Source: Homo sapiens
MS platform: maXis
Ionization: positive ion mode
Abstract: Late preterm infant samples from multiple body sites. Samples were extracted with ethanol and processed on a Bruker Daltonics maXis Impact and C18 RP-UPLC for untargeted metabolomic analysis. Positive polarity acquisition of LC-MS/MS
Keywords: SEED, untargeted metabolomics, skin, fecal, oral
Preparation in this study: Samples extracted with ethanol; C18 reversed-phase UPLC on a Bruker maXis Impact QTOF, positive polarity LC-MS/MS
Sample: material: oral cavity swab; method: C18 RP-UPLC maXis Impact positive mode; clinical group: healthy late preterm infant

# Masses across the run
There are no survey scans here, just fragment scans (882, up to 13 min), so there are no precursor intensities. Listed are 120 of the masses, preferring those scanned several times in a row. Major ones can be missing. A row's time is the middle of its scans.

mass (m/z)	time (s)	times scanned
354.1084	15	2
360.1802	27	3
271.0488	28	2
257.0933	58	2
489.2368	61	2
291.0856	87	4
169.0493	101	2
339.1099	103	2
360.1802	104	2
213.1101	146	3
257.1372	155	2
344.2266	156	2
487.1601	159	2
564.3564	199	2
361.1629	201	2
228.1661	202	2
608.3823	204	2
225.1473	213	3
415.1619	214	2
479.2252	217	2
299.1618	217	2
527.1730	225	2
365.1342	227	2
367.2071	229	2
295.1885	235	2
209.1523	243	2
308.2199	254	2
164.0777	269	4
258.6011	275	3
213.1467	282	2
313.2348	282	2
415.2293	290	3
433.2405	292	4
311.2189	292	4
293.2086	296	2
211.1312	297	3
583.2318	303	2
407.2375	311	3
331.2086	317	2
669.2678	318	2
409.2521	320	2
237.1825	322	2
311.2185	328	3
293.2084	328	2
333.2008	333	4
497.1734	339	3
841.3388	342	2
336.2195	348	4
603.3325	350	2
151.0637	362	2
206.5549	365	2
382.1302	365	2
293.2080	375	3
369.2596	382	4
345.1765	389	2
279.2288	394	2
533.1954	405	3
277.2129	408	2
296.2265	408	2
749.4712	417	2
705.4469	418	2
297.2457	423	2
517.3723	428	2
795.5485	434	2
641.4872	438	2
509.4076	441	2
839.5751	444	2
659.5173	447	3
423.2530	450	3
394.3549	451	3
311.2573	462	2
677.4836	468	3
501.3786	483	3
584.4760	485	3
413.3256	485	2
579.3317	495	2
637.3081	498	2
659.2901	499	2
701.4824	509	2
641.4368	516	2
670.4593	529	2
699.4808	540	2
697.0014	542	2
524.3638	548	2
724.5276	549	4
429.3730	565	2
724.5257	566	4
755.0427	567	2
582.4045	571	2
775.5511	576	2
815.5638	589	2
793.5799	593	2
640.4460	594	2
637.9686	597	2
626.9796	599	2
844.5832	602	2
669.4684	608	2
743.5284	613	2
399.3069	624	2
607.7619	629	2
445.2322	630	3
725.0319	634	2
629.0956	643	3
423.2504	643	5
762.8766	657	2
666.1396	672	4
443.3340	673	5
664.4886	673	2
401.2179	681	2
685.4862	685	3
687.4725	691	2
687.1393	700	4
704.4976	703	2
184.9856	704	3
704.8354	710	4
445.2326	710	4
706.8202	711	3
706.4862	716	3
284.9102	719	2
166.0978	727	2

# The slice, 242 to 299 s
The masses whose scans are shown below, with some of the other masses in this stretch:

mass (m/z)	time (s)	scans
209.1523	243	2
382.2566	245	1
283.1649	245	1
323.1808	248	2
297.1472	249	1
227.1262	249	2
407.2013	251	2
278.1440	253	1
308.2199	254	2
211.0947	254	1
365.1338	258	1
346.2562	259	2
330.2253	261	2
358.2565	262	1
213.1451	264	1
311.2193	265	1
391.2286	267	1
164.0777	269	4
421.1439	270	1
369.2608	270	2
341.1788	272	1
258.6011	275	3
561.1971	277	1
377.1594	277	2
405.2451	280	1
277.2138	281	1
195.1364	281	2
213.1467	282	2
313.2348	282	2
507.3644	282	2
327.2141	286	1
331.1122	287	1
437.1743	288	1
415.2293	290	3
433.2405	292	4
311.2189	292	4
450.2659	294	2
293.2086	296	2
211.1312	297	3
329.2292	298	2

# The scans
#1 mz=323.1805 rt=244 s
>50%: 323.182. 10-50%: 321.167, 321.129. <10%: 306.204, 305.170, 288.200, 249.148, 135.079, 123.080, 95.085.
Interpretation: C16H28NaO5+; most likely C16H28O5 as [M+Na]+. No structure assigned. This scan alone may not settle the call.
Assigned peaks:
  95.085: C7H11+
  305.170: C16H26NaO4+ (H2O lost)
  323.182: C16H28NaO5+ (precursor)

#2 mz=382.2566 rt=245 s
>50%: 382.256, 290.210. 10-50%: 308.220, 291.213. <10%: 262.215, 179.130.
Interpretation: C21H36NO5+; most likely C21H35NO5 as [M+H]+. No structure assigned.
Assigned peaks:
  179.130: C8H19O4+
  262.215: C17H28NO+
  290.210: C18H28NO2+ (C3H8O3 lost)
  308.220: C18H30NO3+ (C3H6O2 lost)
  382.256: C21H36NO5+ (precursor)

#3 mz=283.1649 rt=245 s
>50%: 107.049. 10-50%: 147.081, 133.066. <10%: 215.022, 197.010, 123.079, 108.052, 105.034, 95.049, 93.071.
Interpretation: By mass alone: 93.071 C7H9+. Tentative formulas, best first: C14H23N2O4+, score 0.32. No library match. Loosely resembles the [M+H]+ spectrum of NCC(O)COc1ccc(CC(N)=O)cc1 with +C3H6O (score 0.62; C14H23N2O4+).

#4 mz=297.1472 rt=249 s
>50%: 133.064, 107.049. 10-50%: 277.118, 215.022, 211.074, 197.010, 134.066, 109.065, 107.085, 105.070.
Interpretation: Tentative composition C19H21O3+.
Assigned peaks:
  105.070: C8H9+
  107.049: C7H7O+
  107.085: C8H11+
  109.065: C7H9O+
  133.064: C9H9O+
  211.074: C14H11O2+ (C5H10O lost)

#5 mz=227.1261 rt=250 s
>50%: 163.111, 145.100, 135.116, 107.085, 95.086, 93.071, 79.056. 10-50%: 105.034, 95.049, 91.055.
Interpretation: Ion formula C12H19O4+; adduct and structure open. This scan alone may not settle the call.
Assigned peaks:
  79.056: C6H7+
  91.055: C7H7+
  93.071: C7H9+
  95.049: C6H7O+
  95.086: C7H11+
  105.034: C7H5O+
  107.085: C8H11+
  135.116: C10H15+ (C2H4O4 lost)
  145.100: C11H13+
  163.111: C11H15O+ (CH2O2 + H2O lost)

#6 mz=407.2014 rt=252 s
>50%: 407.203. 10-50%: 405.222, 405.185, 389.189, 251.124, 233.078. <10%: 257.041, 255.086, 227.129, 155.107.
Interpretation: Tentative composition C20H32NaO7+. This scan alone may not settle the call.
Assigned peaks:
  155.107: C9H15O2+
  227.129: C12H19O4+
  233.078: C11H14NaO4+
  251.124: C12H20NaO4+
  407.203: C20H32NaO7+ (precursor)

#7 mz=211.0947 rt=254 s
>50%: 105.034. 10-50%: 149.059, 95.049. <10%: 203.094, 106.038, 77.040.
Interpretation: [M+H]+ of C11H14O4, probably 2-(2-Hydroxyethoxy)ethyl benzoate, O=C(OCCOCCO)c1ccccc1. Class: Benzene and substituted derivatives.
Structure candidates for C11H14O4 [M+H]+, most likely first:
  2-(2-Hydroxyethoxy)ethyl benzoate, O=C(OCCOCCO)c1ccccc1 0.73
  something else 0.27
Assigned peaks:
  77.040: C6H5+ phenyl
  95.049: C6H7O+
  105.034: C7H5O+ benzoyl
  149.059: C9H9O2+ (C2H6O2 lost)

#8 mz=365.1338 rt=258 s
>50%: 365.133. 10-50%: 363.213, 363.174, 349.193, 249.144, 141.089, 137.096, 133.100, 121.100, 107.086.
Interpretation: Tentative composition C20H22NaO5+. Another ion of the same compound would help confirm this.
Assigned peaks:
  107.086: C8H11+
  137.096: C9H13O+
  141.089: C6H14NaO2+
  365.133: C20H22NaO5+ (precursor)

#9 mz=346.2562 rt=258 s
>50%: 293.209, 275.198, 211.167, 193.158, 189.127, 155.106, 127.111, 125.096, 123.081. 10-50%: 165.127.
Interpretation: C18H36NO5+; most likely C18H32O5 as [M+NH4]+. No structure assigned.
Assigned peaks:
  123.081: C8H11O+
  125.096: C8H13O+
  127.111: C8H15O+
  155.106: C9H15O2+
  165.127: C11H17O+
  189.127: C13H17O+
  275.198: C18H27O2+
  293.209: C18H29O3+ (2 H2O + NH3 lost)

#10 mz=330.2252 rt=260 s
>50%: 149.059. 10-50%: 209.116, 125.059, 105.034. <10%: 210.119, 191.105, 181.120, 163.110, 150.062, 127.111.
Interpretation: C17H32NO5+; most likely C17H28O5 as [M+NH4]+. No structure assigned. This scan alone may not settle the call.
Assigned peaks:
  105.034: C7H5O+
  125.059: C7H9O2+
  127.111: C8H15O+
  149.059: C9H9O2+
  163.110: C11H15O+
  181.120: C11H17O2+

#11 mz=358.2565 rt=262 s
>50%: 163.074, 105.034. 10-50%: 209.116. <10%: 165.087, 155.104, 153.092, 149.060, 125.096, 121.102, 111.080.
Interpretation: Tentative composition C19H36NO5+. This scan alone may not settle the call.
Assigned peaks:
  105.034: C7H5O+
  111.080: C7H11O+
  121.102: C9H13+
  125.096: C8H13O+
  149.060: C9H9O2+
  153.092: C9H13O2+
  163.074: C10H11O2+

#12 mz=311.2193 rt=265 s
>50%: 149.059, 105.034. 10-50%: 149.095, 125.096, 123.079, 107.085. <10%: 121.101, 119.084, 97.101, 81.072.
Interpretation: Tentative composition C18H31O4+.
Assigned peaks:
  97.101: C7H13+
  105.034: C7H5O+
  107.085: C8H11+
  119.084: C9H11+
  121.101: C9H13+
  123.079: C8H11O+
  125.096: C8H13O+
  149.059: C9H9O2+
  149.095: C10H13O+

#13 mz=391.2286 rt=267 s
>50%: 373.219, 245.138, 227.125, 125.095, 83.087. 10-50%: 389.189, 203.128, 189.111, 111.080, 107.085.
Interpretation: Tentative composition C19H35O8+.
Assigned peaks:
  83.087: C6H11+
  107.085: C8H11+
  111.080: C7H11O+
  125.095: C8H13O+
  189.111: C9H17O4+
  203.128: C10H19O4+
  245.138: C12H21O5+
  373.219: C19H33O7+ (H2O lost)

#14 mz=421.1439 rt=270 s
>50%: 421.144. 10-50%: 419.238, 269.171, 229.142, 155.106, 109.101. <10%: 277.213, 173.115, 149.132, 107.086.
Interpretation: Tentative composition C19H26NaO9+. This scan alone may not settle the call.
Assigned peaks:
  107.086: C8H11+
  109.101: C8H13+
  421.144: C19H26NaO9+ (precursor)

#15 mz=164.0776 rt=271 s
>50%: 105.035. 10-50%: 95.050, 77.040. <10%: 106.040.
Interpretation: Ion formula C10H11O2+; adduct and structure open. What was isolated is the M+1 isotope of that ion.

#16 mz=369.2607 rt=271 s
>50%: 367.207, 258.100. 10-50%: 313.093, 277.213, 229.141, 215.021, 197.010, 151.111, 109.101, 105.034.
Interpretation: Tentative composition C21H37O5+. This scan alone may not settle the call. Much of the strong signal is not assigned to this ion.

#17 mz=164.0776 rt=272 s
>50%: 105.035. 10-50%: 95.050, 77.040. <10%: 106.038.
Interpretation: Ion formula C10H11O2+; adduct and structure open. What was isolated is the M+1 isotope of that ion.

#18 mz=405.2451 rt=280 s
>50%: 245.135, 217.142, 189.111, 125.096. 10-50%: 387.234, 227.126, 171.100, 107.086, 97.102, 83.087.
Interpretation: Tentative composition C20H37O8+.
Assigned peaks:
  83.087: C6H11+
  97.102: C7H13+
  107.086: C8H11+
  125.096: C8H13O+
  171.100: C9H15O3+
  189.111: C9H17O4+
  217.142: C11H21O4+
  227.126: C12H19O4+
  387.234: C20H35O7+ (H2O lost)

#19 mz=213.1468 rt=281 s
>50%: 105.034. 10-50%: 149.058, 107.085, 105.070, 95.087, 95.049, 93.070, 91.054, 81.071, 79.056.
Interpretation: Ion formula C12H21O3+; adduct and structure open. This scan alone may not settle the call.
Assigned peaks:
  79.056: C6H7+
  81.071: C6H9+
  91.054: C7H7+
  93.070: C7H9+
  95.049: C6H7O+
  95.087: C7H11+
  105.034: C7H5O+
  105.070: C8H9+
  107.085: C8H11+

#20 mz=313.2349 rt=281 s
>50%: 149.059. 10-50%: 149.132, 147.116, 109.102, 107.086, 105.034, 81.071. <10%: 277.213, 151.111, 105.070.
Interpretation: C18H33O4+; most likely C18H32O4 as [M+H]+. No structure assigned.
Assigned peaks:
  81.071: C6H9+
  105.034: C7H5O+
  105.070: C8H9+
  107.086: C8H11+
  109.102: C8H13+
  147.116: C11H15+
  149.059: C9H9O2+
  149.132: C11H17+
  151.111: C10H15O+
  277.213: C18H29O2+ (2 H2O lost)

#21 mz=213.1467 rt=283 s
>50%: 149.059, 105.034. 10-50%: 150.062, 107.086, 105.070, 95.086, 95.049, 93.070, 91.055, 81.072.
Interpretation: Tentative composition C12H21O3+. This scan alone may not settle the call.
Assigned peaks:
  81.072: C6H9+
  91.055: C7H7+
  93.070: C7H9+
  95.049: C6H7O+
  95.086: C7H11+
  105.034: C7H5O+
  105.070: C8H9+
  107.086: C8H11+

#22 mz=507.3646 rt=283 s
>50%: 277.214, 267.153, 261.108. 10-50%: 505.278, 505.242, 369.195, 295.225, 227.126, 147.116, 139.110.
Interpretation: Ion formula C30H51O6+; adduct and structure open.
Assigned peaks:
  139.110: C9H15O+
  147.116: C11H15+
  227.126: C12H19O4+
  277.214: C18H29O2+
  295.225: C18H31O3+

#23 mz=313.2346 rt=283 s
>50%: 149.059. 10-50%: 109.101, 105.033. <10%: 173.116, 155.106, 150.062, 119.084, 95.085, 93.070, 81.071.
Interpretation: C18H33O4+; most likely C18H32O4 as [M+H]+. No structure assigned. This scan alone may not settle the call.
Assigned peaks:
  81.071: C6H9+
  93.070: C7H9+
  95.085: C7H11+
  105.033: C7H5O+
  109.101: C8H13+
  119.084: C9H11+
  149.059: C9H9O2+
  155.106: C9H15O2+
  173.116: C9H17O3+

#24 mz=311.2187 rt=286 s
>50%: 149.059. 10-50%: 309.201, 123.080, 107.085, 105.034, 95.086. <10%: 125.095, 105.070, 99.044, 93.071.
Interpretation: C18H31O4+; most likely C18H30O4 as [M+H]+. No structure assigned.
Assigned peaks:
  93.071: C7H9+
  95.086: C7H11+
  99.044: C5H7O2+
  105.034: C7H5O+
  105.070: C8H9+
  107.085: C8H11+
  123.080: C8H11O+
  125.095: C8H13O+
  149.059: C9H9O2+

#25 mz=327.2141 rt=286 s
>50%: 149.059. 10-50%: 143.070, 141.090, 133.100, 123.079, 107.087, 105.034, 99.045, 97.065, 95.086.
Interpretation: C18H31O5+; most likely C18H30O5 as [M+H]+. No structure assigned.
Assigned peaks:
  95.086: C7H11+
  97.065: C6H9O+
  99.045: C5H7O2+
  105.034: C7H5O+
  107.087: C8H11+
  123.079: C8H11O+
  133.100: C10H13+
  141.090: C8H13O2+
  143.070: C7H11O3+
  149.059: C9H9O2+

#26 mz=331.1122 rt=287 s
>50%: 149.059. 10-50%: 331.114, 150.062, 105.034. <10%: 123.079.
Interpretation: C16H20NaO6+; most likely C16H20O6 as [M+Na]+. No structure assigned.
Structure candidates for C16H20O6 [M+Na]+, most likely first:
  2-[2-(2-prop-2-enoyloxyethoxy)ethoxy]ethyl benzoate, C=CC(=O)OCCOCCOCCOC(=O)c1ccccc1 0.09
  CCOC(=O)CC1(C2(c3ccccc3)OCCO2)OCCO1 0.08
  something else 0.83
Assigned peaks:
  105.034: C7H5O+
  331.114: C16H20NaO6+ (precursor)

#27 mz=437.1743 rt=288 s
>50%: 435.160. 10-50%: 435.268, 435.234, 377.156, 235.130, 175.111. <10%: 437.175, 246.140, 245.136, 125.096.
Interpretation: C20H30NaO9+; most likely C20H30O9 as [M+Na]+. No structure assigned.

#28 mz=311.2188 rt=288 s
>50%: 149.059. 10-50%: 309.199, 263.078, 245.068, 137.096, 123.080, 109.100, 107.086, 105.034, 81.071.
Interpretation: Ion formula C18H31O4+; adduct and structure open. This scan alone may not settle the call.
Assigned peaks:
  81.071: C6H9+
  105.034: C7H5O+
  107.086: C8H11+
  109.100: C8H13+
  123.080: C8H11O+
  137.096: C9H13O+
  149.059: C9H9O2+

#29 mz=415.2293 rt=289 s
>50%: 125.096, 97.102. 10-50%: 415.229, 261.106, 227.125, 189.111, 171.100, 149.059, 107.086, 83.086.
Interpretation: Ion formula C21H35O8+; adduct and structure open. This scan alone may not settle the call.
Assigned peaks:
  83.086: C6H11+
  97.102: C7H13+
  107.086: C8H11+
  125.096: C8H13O+
  149.059: C9H9O2+
  171.100: C9H15O3+
  189.111: C9H17O4+
  415.229: C21H35O8+ (precursor)

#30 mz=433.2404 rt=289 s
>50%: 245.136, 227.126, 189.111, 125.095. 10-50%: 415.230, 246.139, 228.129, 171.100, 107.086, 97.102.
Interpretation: Tentative composition C21H37O9+.
Assigned peaks:
  97.102: C7H13+
  107.086: C8H11+
  125.095: C8H13O+
  171.100: C9H15O3+
  189.111: C9H17O4+
  227.126: C12H19O4+
  245.136: C12H21O5+
  415.230: C21H35O8+ (H2O lost)

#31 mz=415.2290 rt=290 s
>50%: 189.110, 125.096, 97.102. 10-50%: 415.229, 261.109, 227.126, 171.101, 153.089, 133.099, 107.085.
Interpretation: Tentative composition C21H35O8+.
Assigned peaks:
  97.102: C7H13+
  107.085: C8H11+
  125.096: C8H13O+
  133.099: C10H13+
  171.101: C9H15O3+
  189.110: C9H17O4+
  227.126: C12H19O4+
  415.229: C21H35O8+ (precursor)

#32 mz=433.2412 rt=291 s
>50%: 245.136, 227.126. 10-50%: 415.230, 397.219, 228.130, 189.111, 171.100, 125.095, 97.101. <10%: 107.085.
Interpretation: Tentative composition C21H37O9+.
Assigned peaks:
  97.101: C7H13+
  107.085: C8H11+
  125.095: C8H13O+
  171.100: C9H15O3+
  189.111: C9H17O4+
  227.126: C12H19O4+
  245.136: C12H21O5+
  397.219: C21H33O7+ (2 H2O lost)
  415.230: C21H35O8+ (H2O lost)

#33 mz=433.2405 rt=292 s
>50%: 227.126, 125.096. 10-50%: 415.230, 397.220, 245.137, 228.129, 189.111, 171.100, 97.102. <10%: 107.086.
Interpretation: Tentative composition C21H37O9+.
Assigned peaks:
  97.102: C7H13+
  107.086: C8H11+
  125.096: C8H13O+
  171.100: C9H15O3+
  189.111: C9H17O4+
  227.126: C12H19O4+
  245.137: C12H21O5+
  397.220: C21H33O7+ (2 H2O lost)
  415.230: C21H35O8+ (H2O lost)

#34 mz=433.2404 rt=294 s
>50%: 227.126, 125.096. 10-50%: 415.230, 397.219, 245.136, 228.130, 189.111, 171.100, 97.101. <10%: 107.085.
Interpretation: Tentative composition C21H37O9+.
Assigned peaks:
  97.101: C7H13+
  107.085: C8H11+
  125.096: C8H13O+
  171.100: C9H15O3+
  189.111: C9H17O4+
  227.126: C12H19O4+
  245.136: C12H21O5+
  397.219: C21H33O7+ (2 H2O lost)
  415.230: C21H35O8+ (H2O lost)

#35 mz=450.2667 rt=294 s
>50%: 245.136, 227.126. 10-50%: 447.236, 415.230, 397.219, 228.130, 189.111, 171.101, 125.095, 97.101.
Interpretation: Tentative composition C21H40NO9+.
Assigned peaks:
  97.101: C7H13+
  125.095: C8H13O+
  171.101: C9H15O3+
  189.111: C9H17O4+
  227.126: C12H19O4+
  245.136: C12H21O5+
  397.219: C21H33O7+ (2 H2O + NH3 lost)
  415.230: C21H35O8+ (H2O + NH3 lost)

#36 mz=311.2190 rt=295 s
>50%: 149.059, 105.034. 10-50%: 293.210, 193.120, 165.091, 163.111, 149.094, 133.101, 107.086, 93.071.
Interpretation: Ion formula C18H31O4+; adduct and structure open. This scan alone may not settle the call.
Assigned peaks:
  93.071: C7H9+
  105.034: C7H5O+
  107.086: C8H11+
  133.101: C10H13+
  149.059: C9H9O2+
  149.094: C10H13O+
  163.111: C11H15O+
  165.091: C10H13O2+
  193.120: C12H17O2+
  293.210: C18H29O3+ (H2O lost)

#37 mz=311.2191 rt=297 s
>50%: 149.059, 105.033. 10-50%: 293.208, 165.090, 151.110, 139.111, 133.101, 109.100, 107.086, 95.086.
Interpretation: Tentative composition C18H31O4+. This scan alone may not settle the call.
Assigned peaks:
  95.086: C7H11+
  105.033: C7H5O+
  107.086: C8H11+
  109.100: C8H13+
  133.101: C10H13+
  139.111: C9H15O+
  149.059: C9H9O2+
  151.110: C10H15O+
  165.090: C10H13O2+
  293.208: C18H29O3+ (H2O lost)

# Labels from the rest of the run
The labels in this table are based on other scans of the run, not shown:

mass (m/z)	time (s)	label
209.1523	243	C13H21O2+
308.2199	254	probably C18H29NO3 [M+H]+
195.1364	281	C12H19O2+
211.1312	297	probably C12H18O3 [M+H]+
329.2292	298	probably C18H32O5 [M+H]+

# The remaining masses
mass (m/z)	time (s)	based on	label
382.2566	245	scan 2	probably C21H35NO5 [M+H]+
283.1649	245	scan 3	unassigned
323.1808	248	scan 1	probably C16H28O5 [M+Na]+
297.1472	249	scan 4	tentatively C19H21O3+
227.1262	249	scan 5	probably C12H19O4+
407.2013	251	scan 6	tentatively C20H32NaO7+
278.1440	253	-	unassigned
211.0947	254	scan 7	likely 2-(2-Hydroxyethoxy)ethyl benzoate, C11H14O4 [M+H]+, usually a lab contaminant
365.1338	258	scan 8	tentatively C20H22NaO5+
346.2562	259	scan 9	probably C18H32O5 [M+NH4]+
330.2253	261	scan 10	probably C17H28O5 [M+NH4]+
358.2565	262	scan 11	tentatively C19H36NO5+
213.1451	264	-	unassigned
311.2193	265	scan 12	tentatively C18H31O4+
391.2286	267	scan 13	tentatively C19H35O8+
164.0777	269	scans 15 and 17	perhaps an isotope peak of C10H11O2+
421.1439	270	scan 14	tentatively C19H26NaO9+
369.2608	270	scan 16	tentatively C21H37O5+ (the spectrum may be mixed)
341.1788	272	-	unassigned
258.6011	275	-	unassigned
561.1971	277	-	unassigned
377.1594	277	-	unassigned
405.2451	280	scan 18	tentatively C20H37O8+
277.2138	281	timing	probably [M+H-2H2O]+ of the molecule that gives 313.2348 (C18H32O4)
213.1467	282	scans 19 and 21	probably C12H21O3+
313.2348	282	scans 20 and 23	probably C18H32O4 [M+H]+
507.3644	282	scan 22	C30H51O6+
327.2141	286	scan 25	probably C18H30O5 [M+H]+
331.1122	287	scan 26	probably C16H20O6 [M+Na]+
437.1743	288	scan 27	probably C20H30O9 [M+Na]+
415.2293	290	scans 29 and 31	probably C21H35O8+
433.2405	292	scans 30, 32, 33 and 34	tentatively C21H37O9+
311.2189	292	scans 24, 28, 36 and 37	probably C18H30O4 [M+H]+
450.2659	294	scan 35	tentatively C21H40NO9+
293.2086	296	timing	probably [M+H-2H2O]+ of the molecule that gives 329.2292 (C18H32O5)

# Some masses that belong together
- At 282 s, 2 masses probably come from one molecule, C18H32O4: 313.2348 [M+H]+ and 277.2138 [M+H-2H2O]+.
- At 298 s, 2 masses probably come from one molecule, C18H32O5: 329.2292 [M+H]+ and 293.2086 [M+H-2H2O]+.